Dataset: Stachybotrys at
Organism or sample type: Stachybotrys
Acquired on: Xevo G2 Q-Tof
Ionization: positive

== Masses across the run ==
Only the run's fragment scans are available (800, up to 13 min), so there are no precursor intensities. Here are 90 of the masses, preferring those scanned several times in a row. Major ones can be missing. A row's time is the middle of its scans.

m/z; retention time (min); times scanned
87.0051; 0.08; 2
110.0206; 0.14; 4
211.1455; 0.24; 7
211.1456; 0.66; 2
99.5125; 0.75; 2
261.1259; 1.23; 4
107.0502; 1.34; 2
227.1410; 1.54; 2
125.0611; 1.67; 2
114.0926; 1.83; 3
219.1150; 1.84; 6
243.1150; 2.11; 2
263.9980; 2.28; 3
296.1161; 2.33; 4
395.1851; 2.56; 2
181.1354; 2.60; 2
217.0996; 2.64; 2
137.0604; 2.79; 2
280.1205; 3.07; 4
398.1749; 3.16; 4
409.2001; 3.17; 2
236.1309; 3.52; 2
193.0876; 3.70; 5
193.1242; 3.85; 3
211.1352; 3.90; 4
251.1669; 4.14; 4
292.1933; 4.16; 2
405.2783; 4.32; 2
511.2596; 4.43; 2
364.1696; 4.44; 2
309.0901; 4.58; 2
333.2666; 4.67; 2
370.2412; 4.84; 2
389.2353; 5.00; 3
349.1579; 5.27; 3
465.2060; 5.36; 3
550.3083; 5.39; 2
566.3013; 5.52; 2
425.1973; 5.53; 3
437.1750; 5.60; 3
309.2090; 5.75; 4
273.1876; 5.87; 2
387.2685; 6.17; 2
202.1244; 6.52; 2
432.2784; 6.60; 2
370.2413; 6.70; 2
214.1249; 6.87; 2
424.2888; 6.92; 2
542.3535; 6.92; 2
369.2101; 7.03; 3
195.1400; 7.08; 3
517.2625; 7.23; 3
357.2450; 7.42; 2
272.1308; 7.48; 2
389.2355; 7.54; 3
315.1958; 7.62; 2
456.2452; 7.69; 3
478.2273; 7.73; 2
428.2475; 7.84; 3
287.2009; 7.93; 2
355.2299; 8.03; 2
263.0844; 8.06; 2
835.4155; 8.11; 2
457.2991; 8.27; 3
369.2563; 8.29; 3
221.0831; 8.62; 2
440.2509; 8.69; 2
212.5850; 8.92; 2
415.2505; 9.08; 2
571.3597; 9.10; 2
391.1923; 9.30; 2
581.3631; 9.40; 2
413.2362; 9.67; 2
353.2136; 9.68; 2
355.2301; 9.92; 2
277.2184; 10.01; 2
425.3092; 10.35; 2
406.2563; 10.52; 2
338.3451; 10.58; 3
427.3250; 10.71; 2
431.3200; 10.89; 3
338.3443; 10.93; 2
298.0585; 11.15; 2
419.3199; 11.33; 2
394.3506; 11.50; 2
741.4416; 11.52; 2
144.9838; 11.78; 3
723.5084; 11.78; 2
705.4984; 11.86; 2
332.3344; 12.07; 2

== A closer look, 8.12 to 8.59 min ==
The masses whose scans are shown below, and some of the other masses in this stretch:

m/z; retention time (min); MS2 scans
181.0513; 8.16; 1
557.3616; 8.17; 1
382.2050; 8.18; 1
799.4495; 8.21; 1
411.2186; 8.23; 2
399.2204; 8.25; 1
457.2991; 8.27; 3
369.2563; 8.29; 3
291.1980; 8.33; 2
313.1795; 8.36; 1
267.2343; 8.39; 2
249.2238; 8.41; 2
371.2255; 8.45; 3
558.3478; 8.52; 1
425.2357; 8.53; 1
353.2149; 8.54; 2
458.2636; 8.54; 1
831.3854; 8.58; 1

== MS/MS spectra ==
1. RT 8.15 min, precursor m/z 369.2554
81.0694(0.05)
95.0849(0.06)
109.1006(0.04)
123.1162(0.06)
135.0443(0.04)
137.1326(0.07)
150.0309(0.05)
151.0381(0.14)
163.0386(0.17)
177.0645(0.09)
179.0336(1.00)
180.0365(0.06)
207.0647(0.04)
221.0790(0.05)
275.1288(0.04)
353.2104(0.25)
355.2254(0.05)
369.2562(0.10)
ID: Best ion formula, uncertain: C23H33N2O2+. This scan alone may not settle the call. Much of the strong signal is not assigned to this ion.

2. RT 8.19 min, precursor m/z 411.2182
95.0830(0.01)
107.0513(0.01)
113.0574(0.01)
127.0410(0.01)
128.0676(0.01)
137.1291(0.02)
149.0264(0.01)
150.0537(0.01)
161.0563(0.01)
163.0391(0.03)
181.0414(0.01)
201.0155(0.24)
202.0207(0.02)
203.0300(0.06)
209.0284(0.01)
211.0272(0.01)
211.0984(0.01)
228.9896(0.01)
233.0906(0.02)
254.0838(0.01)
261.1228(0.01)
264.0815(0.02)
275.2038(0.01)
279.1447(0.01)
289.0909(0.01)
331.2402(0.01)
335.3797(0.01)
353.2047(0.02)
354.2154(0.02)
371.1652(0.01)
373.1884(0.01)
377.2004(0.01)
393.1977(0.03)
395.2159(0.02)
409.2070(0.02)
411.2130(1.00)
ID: The ion is C23H32NaO5+. Estimated probability 0.90. Class: Prenol lipids.
Peak formulas, by exact mass:
- 261.1228 C17H18NaO+
- 203.0300 C9H8NaO4+
- 201.0155 C9H6NaO4+
- 163.0391 C9H7O3+

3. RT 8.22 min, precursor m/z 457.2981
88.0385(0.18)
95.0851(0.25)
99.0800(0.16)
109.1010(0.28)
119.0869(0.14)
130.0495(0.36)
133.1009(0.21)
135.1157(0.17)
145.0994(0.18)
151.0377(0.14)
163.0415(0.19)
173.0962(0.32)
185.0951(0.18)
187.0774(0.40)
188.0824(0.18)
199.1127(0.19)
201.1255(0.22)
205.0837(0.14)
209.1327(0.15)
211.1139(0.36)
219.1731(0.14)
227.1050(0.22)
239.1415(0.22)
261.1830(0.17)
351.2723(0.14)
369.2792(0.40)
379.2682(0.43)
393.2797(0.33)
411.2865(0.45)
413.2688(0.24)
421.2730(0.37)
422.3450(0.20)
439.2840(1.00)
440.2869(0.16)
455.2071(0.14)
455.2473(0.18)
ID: The ion is C28H41O5+. Estimated probability 0.94.
Peak formulas, by exact mass:
- 439.2840 C28H39O4+
- 421.2730 C28H37O3+
- 413.2688 C26H37O4+
- 411.2865 C27H39O3+
- 393.2797 C27H37O2+
- 369.2792 C25H37O2+
- 261.1830 C17H25O2+
- 239.1415 C17H19O+
- 227.1050 C15H15O2+
- 219.1731 C15H23O+
- 209.1327 C16H17+
- 199.1127 C14H15O+
- 185.0951 C13H13O+
- 173.0962 C12H13O+
- 151.0377 C8H7O3+
- 135.1157 C10H15+
- 133.1009 C10H13+
- 109.1010 C8H13+
- 99.0800 C6H11O+
- 95.0851 C7H11+

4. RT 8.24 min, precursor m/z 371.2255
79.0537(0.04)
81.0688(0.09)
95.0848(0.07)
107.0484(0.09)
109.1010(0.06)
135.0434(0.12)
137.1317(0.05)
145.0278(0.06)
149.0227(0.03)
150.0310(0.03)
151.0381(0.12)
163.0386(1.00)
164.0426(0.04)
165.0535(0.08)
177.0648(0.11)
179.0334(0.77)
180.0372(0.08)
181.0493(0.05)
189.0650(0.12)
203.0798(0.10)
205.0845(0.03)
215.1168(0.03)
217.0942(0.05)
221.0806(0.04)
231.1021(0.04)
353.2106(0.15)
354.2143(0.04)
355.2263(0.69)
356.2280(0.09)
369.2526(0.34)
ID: The ion is C23H31O4+. Estimated probability 1.00.
Peak formulas, by exact mass:
- 353.2106 C23H29O3+
- 181.0493 C9H9O4+
- 179.0334 C9H7O4+
- 165.0535 C9H9O3+
- 163.0386 C9H7O3+
- 151.0381 C8H7O3+
- 145.0278 C9H5O2+
- 137.1317 C10H17+
- 135.0434 C8H7O2+
- 109.1010 C8H13+
- 107.0484 C7H7O+
- 95.0848 C7H11+
- 81.0688 C6H9+

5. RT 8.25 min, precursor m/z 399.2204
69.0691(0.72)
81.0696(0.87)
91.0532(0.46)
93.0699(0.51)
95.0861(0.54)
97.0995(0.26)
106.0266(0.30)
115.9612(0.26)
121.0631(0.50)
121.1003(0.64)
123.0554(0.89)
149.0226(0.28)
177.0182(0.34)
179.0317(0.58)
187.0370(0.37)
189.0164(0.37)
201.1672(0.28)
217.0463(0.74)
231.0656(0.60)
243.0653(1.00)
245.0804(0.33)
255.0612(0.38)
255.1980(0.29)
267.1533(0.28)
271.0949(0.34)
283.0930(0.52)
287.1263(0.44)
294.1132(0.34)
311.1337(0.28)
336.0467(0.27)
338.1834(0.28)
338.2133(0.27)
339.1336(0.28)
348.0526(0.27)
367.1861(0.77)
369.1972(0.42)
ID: Best ion formula, uncertain: C24H31O5+.

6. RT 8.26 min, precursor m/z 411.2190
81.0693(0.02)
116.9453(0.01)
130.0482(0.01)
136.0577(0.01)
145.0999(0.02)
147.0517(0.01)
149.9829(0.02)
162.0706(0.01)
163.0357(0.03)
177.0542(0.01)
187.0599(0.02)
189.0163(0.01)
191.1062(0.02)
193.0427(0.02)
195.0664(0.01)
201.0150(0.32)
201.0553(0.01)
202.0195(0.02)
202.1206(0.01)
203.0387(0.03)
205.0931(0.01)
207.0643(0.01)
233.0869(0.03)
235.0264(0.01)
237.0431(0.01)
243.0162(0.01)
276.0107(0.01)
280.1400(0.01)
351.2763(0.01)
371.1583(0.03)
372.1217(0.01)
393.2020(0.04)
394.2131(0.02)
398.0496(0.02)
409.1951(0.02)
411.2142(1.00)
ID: Best ion formula, uncertain: C23H32NaO5+. Estimated probability 0.78.
Peak formulas, by exact mass:
- 411.2142 C23H32NaO5+ precursor
- 393.2020 C23H30NaO4+
- 207.0643 C11H11O4+
- 201.0553 C12H9O3+
- 201.0150 C9H6NaO4+
- 191.1062 C12H15O2+
- 189.0163 C8H6NaO4+
- 187.0599 C8H11O5+
- 163.0357 C7H8NaO3+
- 145.0999 C11H13+
- 81.0693 C6H9+

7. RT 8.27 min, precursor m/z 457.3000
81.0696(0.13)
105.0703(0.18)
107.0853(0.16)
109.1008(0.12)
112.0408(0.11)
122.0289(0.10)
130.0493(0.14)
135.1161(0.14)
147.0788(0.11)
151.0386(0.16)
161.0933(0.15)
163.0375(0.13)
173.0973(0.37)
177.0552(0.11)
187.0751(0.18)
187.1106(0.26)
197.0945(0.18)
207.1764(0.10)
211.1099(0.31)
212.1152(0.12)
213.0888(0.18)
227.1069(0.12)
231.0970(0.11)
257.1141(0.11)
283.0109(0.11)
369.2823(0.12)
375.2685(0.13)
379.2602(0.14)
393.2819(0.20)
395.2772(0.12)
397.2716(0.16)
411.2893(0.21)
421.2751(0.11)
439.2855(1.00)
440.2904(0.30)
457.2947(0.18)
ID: Best ion formula, uncertain: C28H41O5+. Estimated probability 0.89.
Peak formulas, by exact mass:
- 457.2947 C28H41O5+ precursor
- 439.2855 C28H39O4+
- 421.2751 C28H37O3+
- 411.2893 C27H39O3+
- 397.2716 C26H37O3+
- 379.2602 C26H35O2+
- 375.2685 C27H35O+
- 227.1069 C15H15O2+
- 211.1099 C15H15O+
- 197.0945 C14H13O+
- 187.1106 C13H15O+
- 187.0751 C12H11O2+
- 177.0552 C10H9O3+
- 163.0375 C9H7O3+
- 151.0386 C8H7O3+
- 135.1161 C10H15+
- 109.1008 C8H13+
- 107.0853 C8H11+
- 105.0703 C8H9+
- 81.0696 C6H9+

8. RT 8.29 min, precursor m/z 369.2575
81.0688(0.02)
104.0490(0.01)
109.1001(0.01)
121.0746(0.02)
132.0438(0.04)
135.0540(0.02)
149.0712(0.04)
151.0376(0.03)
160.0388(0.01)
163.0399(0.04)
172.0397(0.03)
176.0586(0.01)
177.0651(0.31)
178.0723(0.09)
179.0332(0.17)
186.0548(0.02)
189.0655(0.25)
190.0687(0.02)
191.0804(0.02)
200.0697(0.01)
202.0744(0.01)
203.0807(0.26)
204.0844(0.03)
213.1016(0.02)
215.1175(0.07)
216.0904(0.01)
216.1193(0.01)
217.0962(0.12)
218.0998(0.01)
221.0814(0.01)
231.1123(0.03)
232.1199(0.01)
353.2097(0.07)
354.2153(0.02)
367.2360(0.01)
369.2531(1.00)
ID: C23H33N2O2+; most likely C23H32N2O2 as [M+H]+. No structure assigned. Estimated probability 0.96.
Peak formulas, by exact mass:
- 369.2531 C23H33N2O2+ precursor
- 231.1123 C13H15N2O2+
- 217.0962 C12H13N2O2+
- 215.1175 C13H15N2O+
- 213.1016 C13H13N2O+
- 203.0807 C11H11N2O2+
- 191.0804 C10H11N2O2+
- 189.0655 C10H9N2O2+
- 186.0548 C11H8NO2+
- 178.0723 C9H10N2O2+•
- 177.0651 C9H9N2O2+
- 172.0397 C10H6NO2+
- 160.0388 C9H6NO2+
- 149.0712 C8H9N2O+
- 135.0540 C7H7N2O+
- 132.0438 C8H6NO+
- 81.0688 C6H9+

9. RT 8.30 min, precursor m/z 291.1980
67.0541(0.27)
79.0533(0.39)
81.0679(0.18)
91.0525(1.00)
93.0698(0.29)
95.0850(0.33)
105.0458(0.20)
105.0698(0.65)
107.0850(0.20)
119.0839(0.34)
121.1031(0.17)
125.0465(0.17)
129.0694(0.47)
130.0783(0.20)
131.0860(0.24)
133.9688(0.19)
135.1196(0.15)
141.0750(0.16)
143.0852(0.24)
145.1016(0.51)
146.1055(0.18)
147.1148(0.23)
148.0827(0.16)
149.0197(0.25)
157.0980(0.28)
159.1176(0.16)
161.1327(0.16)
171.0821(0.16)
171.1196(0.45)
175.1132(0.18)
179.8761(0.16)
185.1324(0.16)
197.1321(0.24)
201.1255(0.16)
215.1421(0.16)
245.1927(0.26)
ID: The ion is C18H27O3+.

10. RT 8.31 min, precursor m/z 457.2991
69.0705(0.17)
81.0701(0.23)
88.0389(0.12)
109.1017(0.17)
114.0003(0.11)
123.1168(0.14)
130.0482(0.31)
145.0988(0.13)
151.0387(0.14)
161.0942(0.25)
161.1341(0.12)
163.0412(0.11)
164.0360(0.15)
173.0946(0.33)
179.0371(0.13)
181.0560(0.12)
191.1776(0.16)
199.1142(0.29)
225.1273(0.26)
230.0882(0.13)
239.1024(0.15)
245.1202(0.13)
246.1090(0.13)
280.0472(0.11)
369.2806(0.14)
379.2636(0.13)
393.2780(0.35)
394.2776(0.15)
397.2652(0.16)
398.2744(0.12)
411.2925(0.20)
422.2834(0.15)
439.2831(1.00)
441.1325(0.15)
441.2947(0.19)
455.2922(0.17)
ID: The ion is C28H41O5+.

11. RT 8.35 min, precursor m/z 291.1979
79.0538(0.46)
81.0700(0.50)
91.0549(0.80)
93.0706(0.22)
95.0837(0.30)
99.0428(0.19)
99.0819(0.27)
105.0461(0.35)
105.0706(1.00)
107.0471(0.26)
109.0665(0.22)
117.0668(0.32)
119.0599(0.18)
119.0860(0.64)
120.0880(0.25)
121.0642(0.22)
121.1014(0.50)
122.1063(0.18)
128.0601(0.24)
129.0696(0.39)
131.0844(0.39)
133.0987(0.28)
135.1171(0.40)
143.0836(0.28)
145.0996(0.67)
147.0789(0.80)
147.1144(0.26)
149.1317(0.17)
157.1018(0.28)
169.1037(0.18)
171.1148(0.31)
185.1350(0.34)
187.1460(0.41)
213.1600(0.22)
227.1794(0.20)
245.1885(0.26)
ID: The ion is C18H27O3+.

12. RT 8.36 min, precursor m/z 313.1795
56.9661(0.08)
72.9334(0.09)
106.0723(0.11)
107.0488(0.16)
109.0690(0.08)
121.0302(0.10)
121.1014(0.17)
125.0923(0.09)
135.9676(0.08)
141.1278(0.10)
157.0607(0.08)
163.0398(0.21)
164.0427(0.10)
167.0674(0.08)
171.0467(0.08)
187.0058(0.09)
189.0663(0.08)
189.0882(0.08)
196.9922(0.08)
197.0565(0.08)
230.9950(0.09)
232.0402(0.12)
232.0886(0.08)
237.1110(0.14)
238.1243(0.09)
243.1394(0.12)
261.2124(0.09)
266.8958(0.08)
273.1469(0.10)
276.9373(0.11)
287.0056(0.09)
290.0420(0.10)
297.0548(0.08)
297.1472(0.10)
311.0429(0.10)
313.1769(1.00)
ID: The ion is C18H26NaO3+. Another ion of the same compound would help confirm this.

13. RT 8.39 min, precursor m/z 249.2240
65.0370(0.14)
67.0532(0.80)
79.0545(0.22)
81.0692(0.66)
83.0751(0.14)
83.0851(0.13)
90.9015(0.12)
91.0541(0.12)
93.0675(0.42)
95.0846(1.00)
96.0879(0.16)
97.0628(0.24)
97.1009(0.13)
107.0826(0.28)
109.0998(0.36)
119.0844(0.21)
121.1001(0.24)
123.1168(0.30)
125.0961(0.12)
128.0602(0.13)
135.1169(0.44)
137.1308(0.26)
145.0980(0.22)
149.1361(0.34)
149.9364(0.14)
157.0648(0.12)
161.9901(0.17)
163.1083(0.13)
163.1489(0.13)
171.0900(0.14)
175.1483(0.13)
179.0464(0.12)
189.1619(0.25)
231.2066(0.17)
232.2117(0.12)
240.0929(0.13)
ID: The ion is C17H29O+. Estimated probability 1.00.
Peak formulas, by exact mass:
- 175.1483 C13H19+
- 135.1169 C10H15+
- 125.0961 C8H13O+
- 123.1168 C9H15+
- 121.1001 C9H13+
- 119.0844 C9H11+
- 109.0998 C8H13+
- 97.1009 C7H13+
- 95.0846 C7H11+
- 91.0541 C7H7+
- 83.0851 C6H11+
- 81.0692 C6H9+
- 79.0545 C6H7+
- 67.0532 C5H7+

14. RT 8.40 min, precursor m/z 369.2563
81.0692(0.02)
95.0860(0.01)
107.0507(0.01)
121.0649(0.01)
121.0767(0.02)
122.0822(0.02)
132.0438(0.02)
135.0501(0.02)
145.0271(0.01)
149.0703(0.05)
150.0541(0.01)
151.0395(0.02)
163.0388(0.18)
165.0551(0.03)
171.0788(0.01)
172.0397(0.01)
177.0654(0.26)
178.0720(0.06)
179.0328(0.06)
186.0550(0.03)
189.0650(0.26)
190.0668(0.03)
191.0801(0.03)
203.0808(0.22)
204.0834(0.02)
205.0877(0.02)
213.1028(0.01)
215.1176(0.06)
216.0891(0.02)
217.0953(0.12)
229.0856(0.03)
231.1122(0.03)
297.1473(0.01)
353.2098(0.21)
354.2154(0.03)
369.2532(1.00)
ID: C23H33N2O2+; most likely C23H32N2O2 as [M+H]+. No structure assigned. Estimated probability 0.94.
Peak formulas, by exact mass:
- 369.2532 C23H33N2O2+ precursor
- 231.1122 C13H15N2O2+
- 217.0953 C12H13N2O2+
- 215.1176 C13H15N2O+
- 213.1028 C13H13N2O+
- 203.0808 C11H11N2O2+
- 191.0801 C10H11N2O2+
- 189.0650 C10H9N2O2+
- 186.0550 C11H8NO2+
- 177.0654 C9H9N2O2+
- 172.0397 C10H6NO2+
- 150.0541 C8H8NO2+
- 149.0703 C8H9N2O+
- 145.0271 C9H5O2+
- 132.0438 C8H6NO+
- 121.0767 C7H9N2+
- 121.0649 C8H9O+
- 95.0860 C7H11+
- 81.0692 C6H9+

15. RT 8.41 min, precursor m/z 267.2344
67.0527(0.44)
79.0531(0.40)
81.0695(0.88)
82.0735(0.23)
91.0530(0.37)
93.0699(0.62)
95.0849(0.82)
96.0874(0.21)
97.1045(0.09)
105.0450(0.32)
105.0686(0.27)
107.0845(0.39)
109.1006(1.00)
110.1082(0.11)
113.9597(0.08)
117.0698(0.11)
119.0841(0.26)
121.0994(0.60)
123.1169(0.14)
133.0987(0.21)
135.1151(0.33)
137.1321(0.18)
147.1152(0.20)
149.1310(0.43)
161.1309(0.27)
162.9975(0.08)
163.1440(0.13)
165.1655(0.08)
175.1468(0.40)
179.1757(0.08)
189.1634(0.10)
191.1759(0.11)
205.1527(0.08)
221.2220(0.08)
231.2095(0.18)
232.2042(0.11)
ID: The ion is C17H31O2+. Estimated probability 0.99.
Peak formulas, by exact mass:
- 231.2095 C17H27+
- 189.1634 C14H21+
- 137.1321 C10H17+
- 123.1169 C9H15+
- 119.0841 C9H11+
- 117.0698 C9H9+
- 109.1006 C8H13+
- 107.0845 C8H11+
- 105.0686 C8H9+
- 95.0849 C7H11+
- 93.0699 C7H9+
- 91.0530 C7H7+
- 81.0695 C6H9+
- 79.0531 C6H7+

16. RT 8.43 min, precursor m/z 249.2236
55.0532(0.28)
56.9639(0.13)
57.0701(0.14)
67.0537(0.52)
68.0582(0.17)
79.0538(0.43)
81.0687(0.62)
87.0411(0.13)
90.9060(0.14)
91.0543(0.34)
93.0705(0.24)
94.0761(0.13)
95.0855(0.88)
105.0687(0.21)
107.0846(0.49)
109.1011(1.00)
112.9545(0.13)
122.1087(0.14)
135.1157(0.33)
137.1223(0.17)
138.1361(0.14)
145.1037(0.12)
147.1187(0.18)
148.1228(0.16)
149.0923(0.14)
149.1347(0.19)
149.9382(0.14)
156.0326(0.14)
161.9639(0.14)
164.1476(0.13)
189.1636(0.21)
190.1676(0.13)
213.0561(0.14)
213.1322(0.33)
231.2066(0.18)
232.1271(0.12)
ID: C17H29O+; most likely C17H28O as [M+H]+. No structure assigned. Estimated probability 0.84.
Peak formulas, by exact mass:
- 189.1636 C14H21+
- 135.1157 C10H15+
- 109.1011 C8H13+
- 107.0846 C8H11+
- 105.0687 C8H9+
- 95.0855 C7H11+
- 93.0705 C7H9+
- 91.0543 C7H7+
- 81.0687 C6H9+
- 79.0538 C6H7+
- 67.0537 C5H7+
- 57.0701 C4H9+
- 55.0532 C4H7+

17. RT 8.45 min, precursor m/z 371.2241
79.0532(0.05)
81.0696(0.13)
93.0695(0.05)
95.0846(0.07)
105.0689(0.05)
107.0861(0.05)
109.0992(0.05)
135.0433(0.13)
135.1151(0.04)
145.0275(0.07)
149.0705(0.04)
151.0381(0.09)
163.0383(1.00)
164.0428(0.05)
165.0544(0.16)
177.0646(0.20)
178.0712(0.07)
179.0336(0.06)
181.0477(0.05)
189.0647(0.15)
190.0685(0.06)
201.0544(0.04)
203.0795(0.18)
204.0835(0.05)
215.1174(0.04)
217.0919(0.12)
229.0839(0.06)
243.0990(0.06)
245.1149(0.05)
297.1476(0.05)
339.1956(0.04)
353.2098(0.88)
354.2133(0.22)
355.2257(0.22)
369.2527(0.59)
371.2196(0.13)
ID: The ion is C23H31O4+. Estimated probability 1.00.
Peak formulas, by exact mass:
- 371.2196 C23H31O4+ precursor
- 353.2098 C23H29O3+
- 339.1956 C22H27O3+
- 297.1476 C19H21O3+
- 229.0839 C14H13O3+
- 201.0544 C12H9O3+
- 179.0336 C9H7O4+
- 165.0544 C9H9O3+
- 163.0383 C9H7O3+
- 151.0381 C8H7O3+
- 145.0275 C9H5O2+
- 135.0433 C8H7O2+
- 107.0861 C8H11+
- 105.0689 C8H9+
- 95.0846 C7H11+
- 93.0695 C7H9+
- 81.0696 C6H9+
- 79.0532 C6H7+

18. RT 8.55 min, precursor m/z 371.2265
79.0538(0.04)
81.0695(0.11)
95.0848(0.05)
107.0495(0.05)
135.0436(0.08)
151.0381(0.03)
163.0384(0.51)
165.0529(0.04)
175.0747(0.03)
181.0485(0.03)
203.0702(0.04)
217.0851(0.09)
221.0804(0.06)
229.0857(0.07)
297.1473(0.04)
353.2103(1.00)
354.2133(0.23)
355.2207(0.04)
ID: The ion is C23H31O4+. Estimated probability 1.00.
Candidates, with the chance of each:
- Daurichromenic acid, CC(C)=CCCC(C)=CCCC1(C)C=Cc2c(cc(C)c(C(=O)O)c2O)O1 as [M+H]+ (0.10)
- CC(C)=CCCC(C)=CCCC1(C)Oc2c(C=O)c(CO)cc(O)c2CC1O as [M+H-H2O]+ (0.10)
- not listed (0.80)
Peak formulas, by exact mass:
- 353.2103 C23H29O3+
- 229.0857 C14H13O3+
- 221.0804 C12H13O4+
- 217.0851 C13H13O3+
- 203.0702 C12H11O3+
- 163.0384 C9H7O3+
- 135.0436 C8H7O2+
- 107.0495 C7H7O+
- 95.0848 C7H11+
- 81.0695 C6H9+

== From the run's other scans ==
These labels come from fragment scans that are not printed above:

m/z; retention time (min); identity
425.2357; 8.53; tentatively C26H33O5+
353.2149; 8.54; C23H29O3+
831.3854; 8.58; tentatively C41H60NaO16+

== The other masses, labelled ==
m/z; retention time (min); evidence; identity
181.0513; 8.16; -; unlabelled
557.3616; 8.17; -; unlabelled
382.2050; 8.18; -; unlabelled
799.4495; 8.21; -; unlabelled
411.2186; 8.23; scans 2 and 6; C23H32NaO5+
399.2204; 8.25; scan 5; tentatively C24H31O5+
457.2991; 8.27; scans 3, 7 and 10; C28H41O5+
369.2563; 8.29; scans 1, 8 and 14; probably C23H32N2O2 [M+H]+
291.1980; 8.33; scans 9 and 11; probably C18H27O3+
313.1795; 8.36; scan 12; probably C18H26NaO3+
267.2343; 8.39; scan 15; C17H31O2+
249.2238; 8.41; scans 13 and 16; probably C17H28O [M+H]+
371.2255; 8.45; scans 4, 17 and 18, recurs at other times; C23H31O4+ (perhaps background, or a peak's tail)
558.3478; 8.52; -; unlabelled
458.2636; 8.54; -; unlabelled